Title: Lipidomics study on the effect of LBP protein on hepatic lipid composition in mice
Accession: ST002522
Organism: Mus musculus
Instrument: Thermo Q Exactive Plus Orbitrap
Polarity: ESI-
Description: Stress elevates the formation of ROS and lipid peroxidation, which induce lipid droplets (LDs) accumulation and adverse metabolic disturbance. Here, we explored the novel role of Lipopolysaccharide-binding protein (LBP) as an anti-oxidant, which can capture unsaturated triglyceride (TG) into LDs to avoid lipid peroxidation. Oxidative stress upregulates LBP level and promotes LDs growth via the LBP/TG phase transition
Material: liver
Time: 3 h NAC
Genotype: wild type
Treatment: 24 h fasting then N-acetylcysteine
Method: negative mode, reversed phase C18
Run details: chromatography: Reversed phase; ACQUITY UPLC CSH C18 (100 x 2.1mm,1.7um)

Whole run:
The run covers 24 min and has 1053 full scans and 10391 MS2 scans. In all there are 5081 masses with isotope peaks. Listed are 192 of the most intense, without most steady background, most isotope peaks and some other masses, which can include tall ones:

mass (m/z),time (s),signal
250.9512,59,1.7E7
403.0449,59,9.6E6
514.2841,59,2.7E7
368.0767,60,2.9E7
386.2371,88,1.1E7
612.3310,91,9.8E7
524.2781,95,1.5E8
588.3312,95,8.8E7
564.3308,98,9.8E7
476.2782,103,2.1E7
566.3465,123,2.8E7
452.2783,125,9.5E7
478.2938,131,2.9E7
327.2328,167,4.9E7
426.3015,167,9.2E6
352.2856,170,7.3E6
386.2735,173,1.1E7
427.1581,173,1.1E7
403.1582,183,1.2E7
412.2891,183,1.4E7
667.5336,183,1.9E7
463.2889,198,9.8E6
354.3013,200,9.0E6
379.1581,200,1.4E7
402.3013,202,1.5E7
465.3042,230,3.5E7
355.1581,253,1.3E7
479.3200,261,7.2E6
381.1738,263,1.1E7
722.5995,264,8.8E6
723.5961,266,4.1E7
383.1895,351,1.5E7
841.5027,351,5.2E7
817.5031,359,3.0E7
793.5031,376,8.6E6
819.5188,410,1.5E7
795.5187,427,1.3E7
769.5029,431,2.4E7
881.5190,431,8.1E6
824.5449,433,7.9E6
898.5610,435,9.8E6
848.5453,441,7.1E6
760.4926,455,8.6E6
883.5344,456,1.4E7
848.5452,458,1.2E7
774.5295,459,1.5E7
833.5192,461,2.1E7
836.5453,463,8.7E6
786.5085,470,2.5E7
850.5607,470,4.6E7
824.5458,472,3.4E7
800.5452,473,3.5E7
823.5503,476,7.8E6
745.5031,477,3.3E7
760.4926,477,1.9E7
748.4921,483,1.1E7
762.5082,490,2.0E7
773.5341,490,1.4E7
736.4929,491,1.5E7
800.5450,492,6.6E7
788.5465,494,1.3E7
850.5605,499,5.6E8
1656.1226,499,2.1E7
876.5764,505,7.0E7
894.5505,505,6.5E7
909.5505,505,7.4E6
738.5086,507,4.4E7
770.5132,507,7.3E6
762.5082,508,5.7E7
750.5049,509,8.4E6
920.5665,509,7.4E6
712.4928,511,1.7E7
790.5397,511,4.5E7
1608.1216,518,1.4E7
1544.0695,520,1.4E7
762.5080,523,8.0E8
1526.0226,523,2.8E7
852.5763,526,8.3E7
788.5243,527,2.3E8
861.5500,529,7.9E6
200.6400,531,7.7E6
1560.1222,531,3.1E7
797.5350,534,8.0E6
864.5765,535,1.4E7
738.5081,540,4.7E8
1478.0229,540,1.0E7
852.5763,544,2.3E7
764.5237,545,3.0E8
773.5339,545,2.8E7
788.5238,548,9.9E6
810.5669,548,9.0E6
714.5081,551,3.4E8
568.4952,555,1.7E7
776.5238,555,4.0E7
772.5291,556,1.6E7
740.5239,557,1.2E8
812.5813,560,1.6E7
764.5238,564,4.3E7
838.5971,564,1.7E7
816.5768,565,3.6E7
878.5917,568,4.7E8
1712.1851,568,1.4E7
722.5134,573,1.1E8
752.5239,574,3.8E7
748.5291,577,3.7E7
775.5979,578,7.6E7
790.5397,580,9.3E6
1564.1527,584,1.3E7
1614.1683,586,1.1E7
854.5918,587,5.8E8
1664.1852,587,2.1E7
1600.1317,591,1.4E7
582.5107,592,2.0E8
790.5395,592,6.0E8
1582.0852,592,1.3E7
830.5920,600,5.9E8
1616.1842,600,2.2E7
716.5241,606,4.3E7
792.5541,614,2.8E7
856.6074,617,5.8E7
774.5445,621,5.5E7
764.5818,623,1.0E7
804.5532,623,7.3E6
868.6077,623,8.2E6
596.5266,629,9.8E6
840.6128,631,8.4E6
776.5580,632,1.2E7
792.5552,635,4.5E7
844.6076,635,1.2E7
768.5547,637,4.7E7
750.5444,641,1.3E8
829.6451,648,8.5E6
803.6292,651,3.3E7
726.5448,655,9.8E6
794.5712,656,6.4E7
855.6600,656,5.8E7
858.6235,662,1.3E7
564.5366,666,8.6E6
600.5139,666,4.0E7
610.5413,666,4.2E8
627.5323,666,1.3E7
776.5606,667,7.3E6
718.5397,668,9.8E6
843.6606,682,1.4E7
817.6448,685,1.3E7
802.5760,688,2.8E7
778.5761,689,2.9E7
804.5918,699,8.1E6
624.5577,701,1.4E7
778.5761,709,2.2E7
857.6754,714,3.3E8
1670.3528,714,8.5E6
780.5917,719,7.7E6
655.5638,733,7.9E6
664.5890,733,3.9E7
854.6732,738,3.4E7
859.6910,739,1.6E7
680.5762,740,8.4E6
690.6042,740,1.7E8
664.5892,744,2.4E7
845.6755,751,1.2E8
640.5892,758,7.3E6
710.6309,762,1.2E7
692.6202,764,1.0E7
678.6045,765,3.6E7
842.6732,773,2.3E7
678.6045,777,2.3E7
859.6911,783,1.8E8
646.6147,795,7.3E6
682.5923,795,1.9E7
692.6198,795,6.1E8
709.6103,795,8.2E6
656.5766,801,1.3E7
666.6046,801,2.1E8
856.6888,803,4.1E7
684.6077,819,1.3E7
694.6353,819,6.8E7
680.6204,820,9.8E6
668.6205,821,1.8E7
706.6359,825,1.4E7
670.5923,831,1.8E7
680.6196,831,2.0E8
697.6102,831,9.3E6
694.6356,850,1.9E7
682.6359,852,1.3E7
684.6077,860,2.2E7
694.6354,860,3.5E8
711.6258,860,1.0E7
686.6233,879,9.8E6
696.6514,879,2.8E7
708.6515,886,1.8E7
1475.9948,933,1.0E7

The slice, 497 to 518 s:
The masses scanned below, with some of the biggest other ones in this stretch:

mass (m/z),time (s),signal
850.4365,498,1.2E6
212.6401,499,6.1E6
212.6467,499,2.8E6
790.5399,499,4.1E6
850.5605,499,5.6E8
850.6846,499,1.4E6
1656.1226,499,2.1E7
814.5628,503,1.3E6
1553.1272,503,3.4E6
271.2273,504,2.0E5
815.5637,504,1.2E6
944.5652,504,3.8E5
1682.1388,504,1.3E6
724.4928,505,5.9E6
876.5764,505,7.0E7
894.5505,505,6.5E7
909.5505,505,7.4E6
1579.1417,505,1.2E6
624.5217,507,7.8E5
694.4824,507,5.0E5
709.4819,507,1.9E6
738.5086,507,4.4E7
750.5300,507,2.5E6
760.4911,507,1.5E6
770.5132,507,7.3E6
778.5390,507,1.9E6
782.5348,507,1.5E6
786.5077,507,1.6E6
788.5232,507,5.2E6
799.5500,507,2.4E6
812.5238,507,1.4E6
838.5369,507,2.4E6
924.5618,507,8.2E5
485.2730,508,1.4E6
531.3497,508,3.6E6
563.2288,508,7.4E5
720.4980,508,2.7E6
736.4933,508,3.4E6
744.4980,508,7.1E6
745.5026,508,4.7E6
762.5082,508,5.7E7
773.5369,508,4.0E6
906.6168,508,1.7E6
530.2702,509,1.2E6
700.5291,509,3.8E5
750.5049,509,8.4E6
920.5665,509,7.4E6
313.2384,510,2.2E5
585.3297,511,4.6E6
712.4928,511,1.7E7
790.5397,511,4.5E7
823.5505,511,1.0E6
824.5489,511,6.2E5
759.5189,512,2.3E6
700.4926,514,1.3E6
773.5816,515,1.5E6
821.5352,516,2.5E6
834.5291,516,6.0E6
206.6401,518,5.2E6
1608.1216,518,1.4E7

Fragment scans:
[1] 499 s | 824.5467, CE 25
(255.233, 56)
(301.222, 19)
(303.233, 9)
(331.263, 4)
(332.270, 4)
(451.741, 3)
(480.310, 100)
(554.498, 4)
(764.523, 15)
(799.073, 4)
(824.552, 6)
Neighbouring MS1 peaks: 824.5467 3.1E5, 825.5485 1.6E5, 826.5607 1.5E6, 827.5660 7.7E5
Tentatively the lipid PC 36:5 (C44H78NO8P, [M+HCOO]-).
Peak assignments: 255.233: C16H31O2- | 303.233: C20H31O2- | 331.263: C22H35O2- | 480.310: C23H47NO7P- | 764.523: C43H75NO8P- (C2H4O2 lost) | 824.552: C45H79NO10P- (precursor)

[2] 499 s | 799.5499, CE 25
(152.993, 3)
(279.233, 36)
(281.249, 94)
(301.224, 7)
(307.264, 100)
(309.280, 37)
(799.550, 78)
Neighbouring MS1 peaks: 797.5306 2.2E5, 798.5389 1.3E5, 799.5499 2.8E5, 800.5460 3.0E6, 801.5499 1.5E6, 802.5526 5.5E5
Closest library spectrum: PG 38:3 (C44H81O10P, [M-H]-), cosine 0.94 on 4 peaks; too weak to name it.

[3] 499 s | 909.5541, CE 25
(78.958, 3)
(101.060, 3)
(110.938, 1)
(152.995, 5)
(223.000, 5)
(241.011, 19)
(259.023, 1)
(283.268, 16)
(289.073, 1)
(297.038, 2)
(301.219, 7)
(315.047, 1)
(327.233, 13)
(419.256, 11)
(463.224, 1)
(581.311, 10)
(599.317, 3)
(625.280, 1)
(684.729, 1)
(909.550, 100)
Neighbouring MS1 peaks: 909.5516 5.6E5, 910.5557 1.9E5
Composition C49H82O13P-; not identified further.
Peak assignments: 101.060: C5H9O2- | 152.995: C3H6O5P- | 223.000: C6H8O7P- | 241.011: C6H10O8P- | 259.023: C6H12O9P- | 297.038: C9H14O9P- | 327.233: C22H31O2- | 419.256: C21H40O6P- | 463.224: C25H36O6P- | 581.311: C27H50O11P- | 909.550: C49H82O13P- (precursor)

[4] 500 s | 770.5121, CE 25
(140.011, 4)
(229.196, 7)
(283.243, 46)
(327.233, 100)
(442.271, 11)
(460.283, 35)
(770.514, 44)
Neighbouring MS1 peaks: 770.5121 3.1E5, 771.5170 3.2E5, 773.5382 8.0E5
C45H73NO7P-; most likely C45H74NO7P as [M-H]-. No structure assigned.
Peak assignments: 229.196: C17H25- | 283.243: C21H31- | 327.233: C22H31O2- | 442.271: C23H41NO5P- | 460.283: C23H43NO6P- | 770.514: C45H73NO7P- (precursor)

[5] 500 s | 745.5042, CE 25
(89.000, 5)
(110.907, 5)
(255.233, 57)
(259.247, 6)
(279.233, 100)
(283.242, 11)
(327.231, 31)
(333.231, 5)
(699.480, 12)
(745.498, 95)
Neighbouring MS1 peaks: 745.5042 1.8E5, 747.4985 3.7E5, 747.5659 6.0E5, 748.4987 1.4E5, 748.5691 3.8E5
C40H74O10P-; most likely C40H75O10P as [M-H]-. No structure assigned.
Peak assignments: 255.233: C16H31O2- | 279.233: C18H31O2- | 283.242: C21H31- | 745.498: C40H74O10P- (precursor)

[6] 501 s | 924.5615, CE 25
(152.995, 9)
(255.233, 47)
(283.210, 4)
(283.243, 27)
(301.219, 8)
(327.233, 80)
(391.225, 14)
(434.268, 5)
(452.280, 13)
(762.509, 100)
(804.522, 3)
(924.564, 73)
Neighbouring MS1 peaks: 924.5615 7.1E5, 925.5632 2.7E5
Tentatively CCC=CCC=CCC=CCC=CCC=CCC=CCCC(=O)OC(COC(=O)CCCCCCCCCCCCCCC)COP(=O)(O)OCCNCC1(O)OCC(O)C(O)C1O or a related isomer (C49H84NO13P, [M-H]-).
Peak assignments: 152.995: C3H6O5P- | 255.233: C16H31O2- | 283.243: C21H31- | 327.233: C22H31O2- | 391.225: C19H36O6P- | 434.268: C21H41NO6P- | 452.280: C28H38NO4- | 762.509: C43H73NO8P- | 924.564: C49H83NO13P- (precursor)

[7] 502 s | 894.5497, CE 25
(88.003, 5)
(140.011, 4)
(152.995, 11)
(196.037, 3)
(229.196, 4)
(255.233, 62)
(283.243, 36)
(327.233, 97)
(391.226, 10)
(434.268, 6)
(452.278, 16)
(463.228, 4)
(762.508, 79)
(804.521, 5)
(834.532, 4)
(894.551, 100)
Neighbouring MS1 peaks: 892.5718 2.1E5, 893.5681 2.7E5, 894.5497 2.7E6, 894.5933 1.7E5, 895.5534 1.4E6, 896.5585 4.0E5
C48H81NO12P-; most likely C48H82NO12P as [M-H]-. No structure assigned. Class: Glycerophospholipids.
Peak assignments: 88.003: C2H2NO3- | 140.011: C2H7NO4P- | 152.995: C3H6O5P- | 229.196: C17H25- | 255.233: C16H31O2- | 283.243: C21H31- | 327.233: C22H31O2- | 391.226: C19H36O6P- | 434.268: C21H41NO6P- | 452.278: C21H43NO7P- | 762.508: C43H73NO8P- | 894.551: C48H81NO12P- (precursor)

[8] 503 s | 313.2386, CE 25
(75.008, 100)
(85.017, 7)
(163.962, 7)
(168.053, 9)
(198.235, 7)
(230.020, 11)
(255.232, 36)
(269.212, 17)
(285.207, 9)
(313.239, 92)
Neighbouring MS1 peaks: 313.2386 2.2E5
C18H33O4-; most likely C18H34O4 as [M-H]-. No structure assigned.

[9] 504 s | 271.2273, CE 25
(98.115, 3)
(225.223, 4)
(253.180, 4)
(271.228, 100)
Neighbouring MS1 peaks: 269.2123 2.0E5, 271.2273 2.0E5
Tentative composition C16H31O3-.

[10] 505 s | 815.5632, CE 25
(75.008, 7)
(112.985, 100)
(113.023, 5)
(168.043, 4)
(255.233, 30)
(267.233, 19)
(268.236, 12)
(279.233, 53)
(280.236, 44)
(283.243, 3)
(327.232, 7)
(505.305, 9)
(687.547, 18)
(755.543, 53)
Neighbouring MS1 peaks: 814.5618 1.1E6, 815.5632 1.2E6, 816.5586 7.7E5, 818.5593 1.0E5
Composition C44H81NO10P-; not identified further. The selected precursor is its M+1 isotope peak.

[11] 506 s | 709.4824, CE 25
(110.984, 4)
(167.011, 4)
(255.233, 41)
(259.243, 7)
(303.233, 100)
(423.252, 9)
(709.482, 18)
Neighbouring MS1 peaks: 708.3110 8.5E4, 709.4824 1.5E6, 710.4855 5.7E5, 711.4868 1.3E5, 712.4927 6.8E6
C40H70O8P-; most likely C40H71O8P as [M-H]-. No structure assigned.
Possible structures for C40H71O8P [M-H]- (probability): CCCCCC=CCC=CCC=CCC=CCCCC(=O)OC(COC(=O)CCCCCCCCCCCCCCC)COP(=O)(O)OC (in silico): 0.16 | CCC=CCC=CCC=CCCCCCCCC(=O)OC(COC(=O)CCCCCCCC=CCCCCCCCC)COP(=O)(O)OC: 0.11 | CCCCCC=CCC=CCC=CCC=CCCCC(=O)OC(COC(=O)CCCCCCCCCCCCCCC)COP(=O)(O)CO: 0.04 | CCCCC=CCCCCCCCC(=O)OCC(COP(=O)(O)OC)OC(=O)CCCCCCCCC=CCC=CCC=CCCCCC: 0.04 | CCC=CCC=CCC=CCC=CCCCCCCC(=O)OC(COC(=O)CCCCCCCCCCCCCC)COP(=O)(O)OCC: 0.04 | something else: 0.61
Peak assignments: 167.011: C4H8O5P- | 255.233: C16H31O2- | 259.243: C19H31- | 303.233: C20H31O2- | 423.252: C20H40O7P- | 709.482: C40H70O8P- (precursor)

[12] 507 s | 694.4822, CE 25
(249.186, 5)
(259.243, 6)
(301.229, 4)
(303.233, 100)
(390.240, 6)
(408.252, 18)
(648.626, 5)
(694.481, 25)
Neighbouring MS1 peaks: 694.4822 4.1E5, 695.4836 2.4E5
C39H69NO7P-; most likely C39H70NO7P as [M-H]-. No structure assigned.
Peak assignments: 249.186: C16H25O2- | 259.243: C19H31- | 303.233: C20H31O2- | 390.240: C19H37NO5P- | 408.252: C19H39NO6P- | 694.481: C39H69NO7P- (precursor)

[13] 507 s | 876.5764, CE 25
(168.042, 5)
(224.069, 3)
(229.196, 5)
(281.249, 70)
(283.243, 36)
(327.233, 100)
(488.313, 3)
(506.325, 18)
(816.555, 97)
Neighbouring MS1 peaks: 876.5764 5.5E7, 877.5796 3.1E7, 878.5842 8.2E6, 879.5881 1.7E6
Lipid: PC 18:1_22:6 (C48H82NO8P, [M+HCOO]-).
Peak assignments: 229.196: C17H25- | 281.249: C18H33O2- | 283.243: C21H31- | 327.233: C22H31O2- | 506.325: C25H49NO7P- | 816.555: C47H79NO8P- (C2H4O2 lost)

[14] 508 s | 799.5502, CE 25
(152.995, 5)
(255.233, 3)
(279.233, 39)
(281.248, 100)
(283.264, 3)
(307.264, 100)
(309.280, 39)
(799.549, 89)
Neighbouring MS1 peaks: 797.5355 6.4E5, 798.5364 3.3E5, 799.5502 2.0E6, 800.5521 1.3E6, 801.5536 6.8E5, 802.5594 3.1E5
phosphatidylglycerol (or its isomer BMP); PG 38:3; C44H81O10P; [M-H]-.
Peak assignments: 152.995: C3H6O5P- | 279.233: C18H31O2- | 281.248: C18H33O2- | 307.264: C20H35O2- | 309.280: C20H37O2- | 799.549: C44H80O10P- (precursor)

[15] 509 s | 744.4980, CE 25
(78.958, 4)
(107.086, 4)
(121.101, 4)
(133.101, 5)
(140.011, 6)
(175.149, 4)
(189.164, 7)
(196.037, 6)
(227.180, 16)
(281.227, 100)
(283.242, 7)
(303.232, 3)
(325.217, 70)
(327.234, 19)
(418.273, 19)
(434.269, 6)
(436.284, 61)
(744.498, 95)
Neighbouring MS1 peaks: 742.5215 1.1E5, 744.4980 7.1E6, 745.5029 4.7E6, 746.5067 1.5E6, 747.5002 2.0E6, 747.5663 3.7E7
[M-H]- of PE O-38:8, C43H72NO7P.
Peak assignments: 107.086: C8H11- | 121.101: C9H13- | 133.101: C10H13- | 140.011: C2H7NO4P- | 175.149: C13H19- | 189.164: C14H21- | 196.037: C5H11NO5P- | 227.180: C17H23- | 281.227: C21H29- | 283.242: C21H31- | 325.217: C22H29O2- | 327.234: C22H31O2- | 434.269: C28H36NO3- | 436.284: C21H43NO6P- | 744.498: C43H71NO7P- (precursor)

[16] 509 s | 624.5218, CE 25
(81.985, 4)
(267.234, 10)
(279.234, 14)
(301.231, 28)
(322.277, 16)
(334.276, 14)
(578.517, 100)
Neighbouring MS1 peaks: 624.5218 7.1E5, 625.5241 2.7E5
Composition C37H70NO6-; not identified further.

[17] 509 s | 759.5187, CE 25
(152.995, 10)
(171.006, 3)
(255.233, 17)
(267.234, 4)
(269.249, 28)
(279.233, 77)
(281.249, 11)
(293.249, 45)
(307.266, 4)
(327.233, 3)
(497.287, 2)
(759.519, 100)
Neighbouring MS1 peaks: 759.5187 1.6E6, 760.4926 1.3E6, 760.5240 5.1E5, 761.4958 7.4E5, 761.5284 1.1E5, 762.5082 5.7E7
Lipid: PG 35:2 (C41H77O10P, [M-H]-).
Peak assignments: 152.995: C3H6O5P- | 255.233: C16H31O2- | 269.249: C17H33O2- | 279.233: C18H31O2- | 281.249: C18H33O2- | 293.249: C19H33O2- | 327.233: C22H31O2- | 759.519: C41H76O10P- (precursor)

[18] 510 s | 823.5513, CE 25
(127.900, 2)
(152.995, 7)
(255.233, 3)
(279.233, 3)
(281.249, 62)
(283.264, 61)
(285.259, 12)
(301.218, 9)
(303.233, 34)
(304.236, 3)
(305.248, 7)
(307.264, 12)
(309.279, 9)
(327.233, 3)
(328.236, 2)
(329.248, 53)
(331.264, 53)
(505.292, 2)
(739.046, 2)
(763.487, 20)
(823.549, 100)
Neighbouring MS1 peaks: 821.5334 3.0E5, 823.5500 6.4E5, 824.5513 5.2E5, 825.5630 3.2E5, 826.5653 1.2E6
[M-H]- of PG 40:5, C46H81O10P (rule-based lipid annotation). Only the total of carbons and double bonds is known.
Peak assignments: 152.995: C3H6O5P- | 255.233: C16H31O2- | 279.233: C18H31O2- | 281.249: C18H33O2- | 283.264: C18H35O2- | 285.259: C21H33- | 303.233: C20H31O2- | 305.248: C20H33O2- | 307.264: C20H35O2- | 309.279: C20H37O2- | 327.233: C22H31O2- | 329.248: C22H33O2- | 331.264: C22H35O2- | 823.549: C46H80O10P- (precursor)

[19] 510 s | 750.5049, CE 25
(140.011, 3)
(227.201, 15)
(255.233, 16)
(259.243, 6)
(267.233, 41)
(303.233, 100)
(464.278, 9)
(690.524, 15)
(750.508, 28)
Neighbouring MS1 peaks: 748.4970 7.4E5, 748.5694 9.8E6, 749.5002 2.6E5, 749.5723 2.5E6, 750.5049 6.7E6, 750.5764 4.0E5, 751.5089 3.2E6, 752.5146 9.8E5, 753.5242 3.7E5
C42H73NO8P-; most likely C42H74NO8P as [M-H]-. No structure assigned.
Peak assignments: 227.201: C14H27O2- | 255.233: C16H31O2- | 259.243: C19H31- | 267.233: C17H31O2- | 303.233: C20H31O2- | 464.278: C22H43NO7P- | 750.508: C42H73NO8P- (precursor)

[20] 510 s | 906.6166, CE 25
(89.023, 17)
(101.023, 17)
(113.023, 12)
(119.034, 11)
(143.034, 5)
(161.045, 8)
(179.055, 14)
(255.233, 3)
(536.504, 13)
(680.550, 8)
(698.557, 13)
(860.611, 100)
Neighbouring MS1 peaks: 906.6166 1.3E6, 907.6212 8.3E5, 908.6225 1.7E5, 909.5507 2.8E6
Composition C47H88NO15-; not identified further.
Peak assignments: 89.023: C3H5O3- | 113.023: C5H5O3- | 119.034: C4H7O4- | 143.034: C6H7O4- | 161.045: C6H9O5- | 179.055: C6H11O6- | 536.504: C34H66NO3- | 698.557: C40H76NO8- | 860.611: C46H86NO13- (CH2O2 lost)

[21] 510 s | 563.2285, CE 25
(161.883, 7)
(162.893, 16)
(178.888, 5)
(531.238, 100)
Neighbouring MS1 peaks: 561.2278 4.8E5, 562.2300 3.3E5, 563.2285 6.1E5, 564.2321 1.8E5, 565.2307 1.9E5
Formula candidates: C32H35O9-, score 0.70. The first would be C32H36O9 as [M-H]-.

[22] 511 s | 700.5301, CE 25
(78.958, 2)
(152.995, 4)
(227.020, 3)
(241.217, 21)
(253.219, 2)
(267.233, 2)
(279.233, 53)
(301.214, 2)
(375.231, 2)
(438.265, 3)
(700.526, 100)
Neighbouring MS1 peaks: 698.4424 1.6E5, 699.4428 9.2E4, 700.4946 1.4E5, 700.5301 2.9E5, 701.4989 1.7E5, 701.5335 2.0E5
C39H75NO7P-; most likely C39H76NO7P as [M-H]-. No structure assigned.
Peak assignments: 152.995: C3H6O5P- | 241.217: C15H29O2- | 267.233: C17H31O2- | 279.233: C18H31O2- | 700.526: C39H75NO7P- (precursor)

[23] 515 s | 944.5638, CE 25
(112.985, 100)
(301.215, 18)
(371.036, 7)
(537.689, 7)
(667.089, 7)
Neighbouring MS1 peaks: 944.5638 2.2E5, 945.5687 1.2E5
Appears at about the same time as scan 13, and the two masses fit one molecule, C48H82NO8P, as [M+HCOO]- there and [M+HCOO+HCOONa]- here. So this ion is probably C50H84NNaO12P-.
Peak assignments: 112.985: C2H2NaO4- | 301.215: C18H30NaO2- | 371.036: C9H17NaO12P-

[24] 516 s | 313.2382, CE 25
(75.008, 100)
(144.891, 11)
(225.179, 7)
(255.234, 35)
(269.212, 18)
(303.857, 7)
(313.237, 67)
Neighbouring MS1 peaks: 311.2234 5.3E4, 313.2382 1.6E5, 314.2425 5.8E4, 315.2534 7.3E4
C18H33O4-; most likely C18H34O4 as [M-H]-. No structure assigned.

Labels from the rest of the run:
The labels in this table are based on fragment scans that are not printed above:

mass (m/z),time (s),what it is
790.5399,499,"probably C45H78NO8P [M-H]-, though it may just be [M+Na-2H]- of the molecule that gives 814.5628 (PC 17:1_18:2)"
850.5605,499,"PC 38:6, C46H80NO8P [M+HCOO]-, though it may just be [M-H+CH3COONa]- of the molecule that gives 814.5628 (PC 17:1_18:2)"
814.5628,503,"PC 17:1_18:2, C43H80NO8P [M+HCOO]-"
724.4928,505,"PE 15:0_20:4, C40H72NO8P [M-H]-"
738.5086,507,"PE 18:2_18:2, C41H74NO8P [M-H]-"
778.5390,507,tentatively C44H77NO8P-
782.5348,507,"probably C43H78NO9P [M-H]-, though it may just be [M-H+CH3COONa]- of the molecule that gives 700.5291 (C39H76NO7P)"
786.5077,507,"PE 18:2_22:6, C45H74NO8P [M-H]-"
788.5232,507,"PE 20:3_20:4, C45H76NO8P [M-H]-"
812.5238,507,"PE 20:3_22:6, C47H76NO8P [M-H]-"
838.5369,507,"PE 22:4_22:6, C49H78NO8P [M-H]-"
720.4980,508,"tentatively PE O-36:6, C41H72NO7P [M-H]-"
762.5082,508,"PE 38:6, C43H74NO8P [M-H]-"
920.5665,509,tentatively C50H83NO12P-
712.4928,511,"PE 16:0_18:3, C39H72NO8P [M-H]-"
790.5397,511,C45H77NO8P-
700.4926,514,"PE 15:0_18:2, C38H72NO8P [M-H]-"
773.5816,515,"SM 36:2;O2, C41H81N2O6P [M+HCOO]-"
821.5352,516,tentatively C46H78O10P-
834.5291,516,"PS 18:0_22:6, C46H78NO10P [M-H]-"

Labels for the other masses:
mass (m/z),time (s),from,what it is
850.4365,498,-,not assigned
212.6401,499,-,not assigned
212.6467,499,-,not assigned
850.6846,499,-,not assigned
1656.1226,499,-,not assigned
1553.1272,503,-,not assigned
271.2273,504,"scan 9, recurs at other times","tentatively C16H31O3- (perhaps background, or a peak's tail)"
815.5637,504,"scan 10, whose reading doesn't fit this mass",not assigned
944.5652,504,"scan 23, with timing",probably [M+HCOO+HCOONa]- of the molecule that gives 876.5764 (PC 18:1_22:6)
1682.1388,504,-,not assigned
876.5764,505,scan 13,"PC 18:1_22:6, C48H82NO8P [M+HCOO]-"
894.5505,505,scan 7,probably C48H82NO12P [M-H]-
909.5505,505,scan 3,C49H82O13P-
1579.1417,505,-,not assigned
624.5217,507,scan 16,probably C37H70NO6-
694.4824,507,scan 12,probably C39H70NO7P [M-H]-
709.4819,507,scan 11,probably C40H71O8P [M-H]-
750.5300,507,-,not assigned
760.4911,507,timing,probably [M+Na-2H]- of the molecule that gives 738.5086 (PE 18:2_18:2)
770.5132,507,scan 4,probably C45H74NO7P [M-H]-
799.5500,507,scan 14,"PG 38:3 or its isomer BMP, C44H81O10P [M-H]-"
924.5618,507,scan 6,"tentatively CCC=CCC=CCC=CCC=CCC=CCC=CCCC(=O)OC(COC(=O)CCCCCCCCCCCCCCC)COP(=O)(O)OCCNCC1(O)OCC(O)C(O)C1O or an isomer, C49H84NO13P [M-H]-"
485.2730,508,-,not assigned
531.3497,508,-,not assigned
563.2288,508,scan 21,not assigned
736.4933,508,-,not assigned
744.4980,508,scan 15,"PE O-38:8, C43H72NO7P [M-H]-"
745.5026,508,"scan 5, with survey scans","probably an isotope peak of 744.4980, and not the ion that its scan alone suggests"
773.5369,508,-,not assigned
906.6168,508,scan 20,C47H88NO15-
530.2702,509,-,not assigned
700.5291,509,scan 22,probably C39H76NO7P [M-H]-
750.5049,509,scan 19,probably C42H74NO8P [M-H]-
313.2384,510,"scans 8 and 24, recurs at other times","probably C18H34O4 [M-H]- (perhaps background, or a peak's tail)"
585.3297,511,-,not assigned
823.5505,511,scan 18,"PG 40:5 or its isomer BMP, C46H81O10P [M-H]-"
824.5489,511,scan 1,"tentatively PC 36:5, C44H78NO8P [M+HCOO]-"
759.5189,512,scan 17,"PG 35:2 or its isomer BMP, C41H77O10P [M-H]-"
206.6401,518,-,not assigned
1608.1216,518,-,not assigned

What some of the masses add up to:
- At 505 s, 2 masses probably come from one molecule, PC 18:1_22:6 (C48H82NO8P): 876.5764 [M+HCOO]- and 944.5652 [M+HCOO+HCOONa]-.
- At 507 s, 2 masses probably come from one molecule, PE 18:2_18:2 (C41H74NO8P): 738.5086 [M-H]- and 760.4911 [M+Na-2H]-.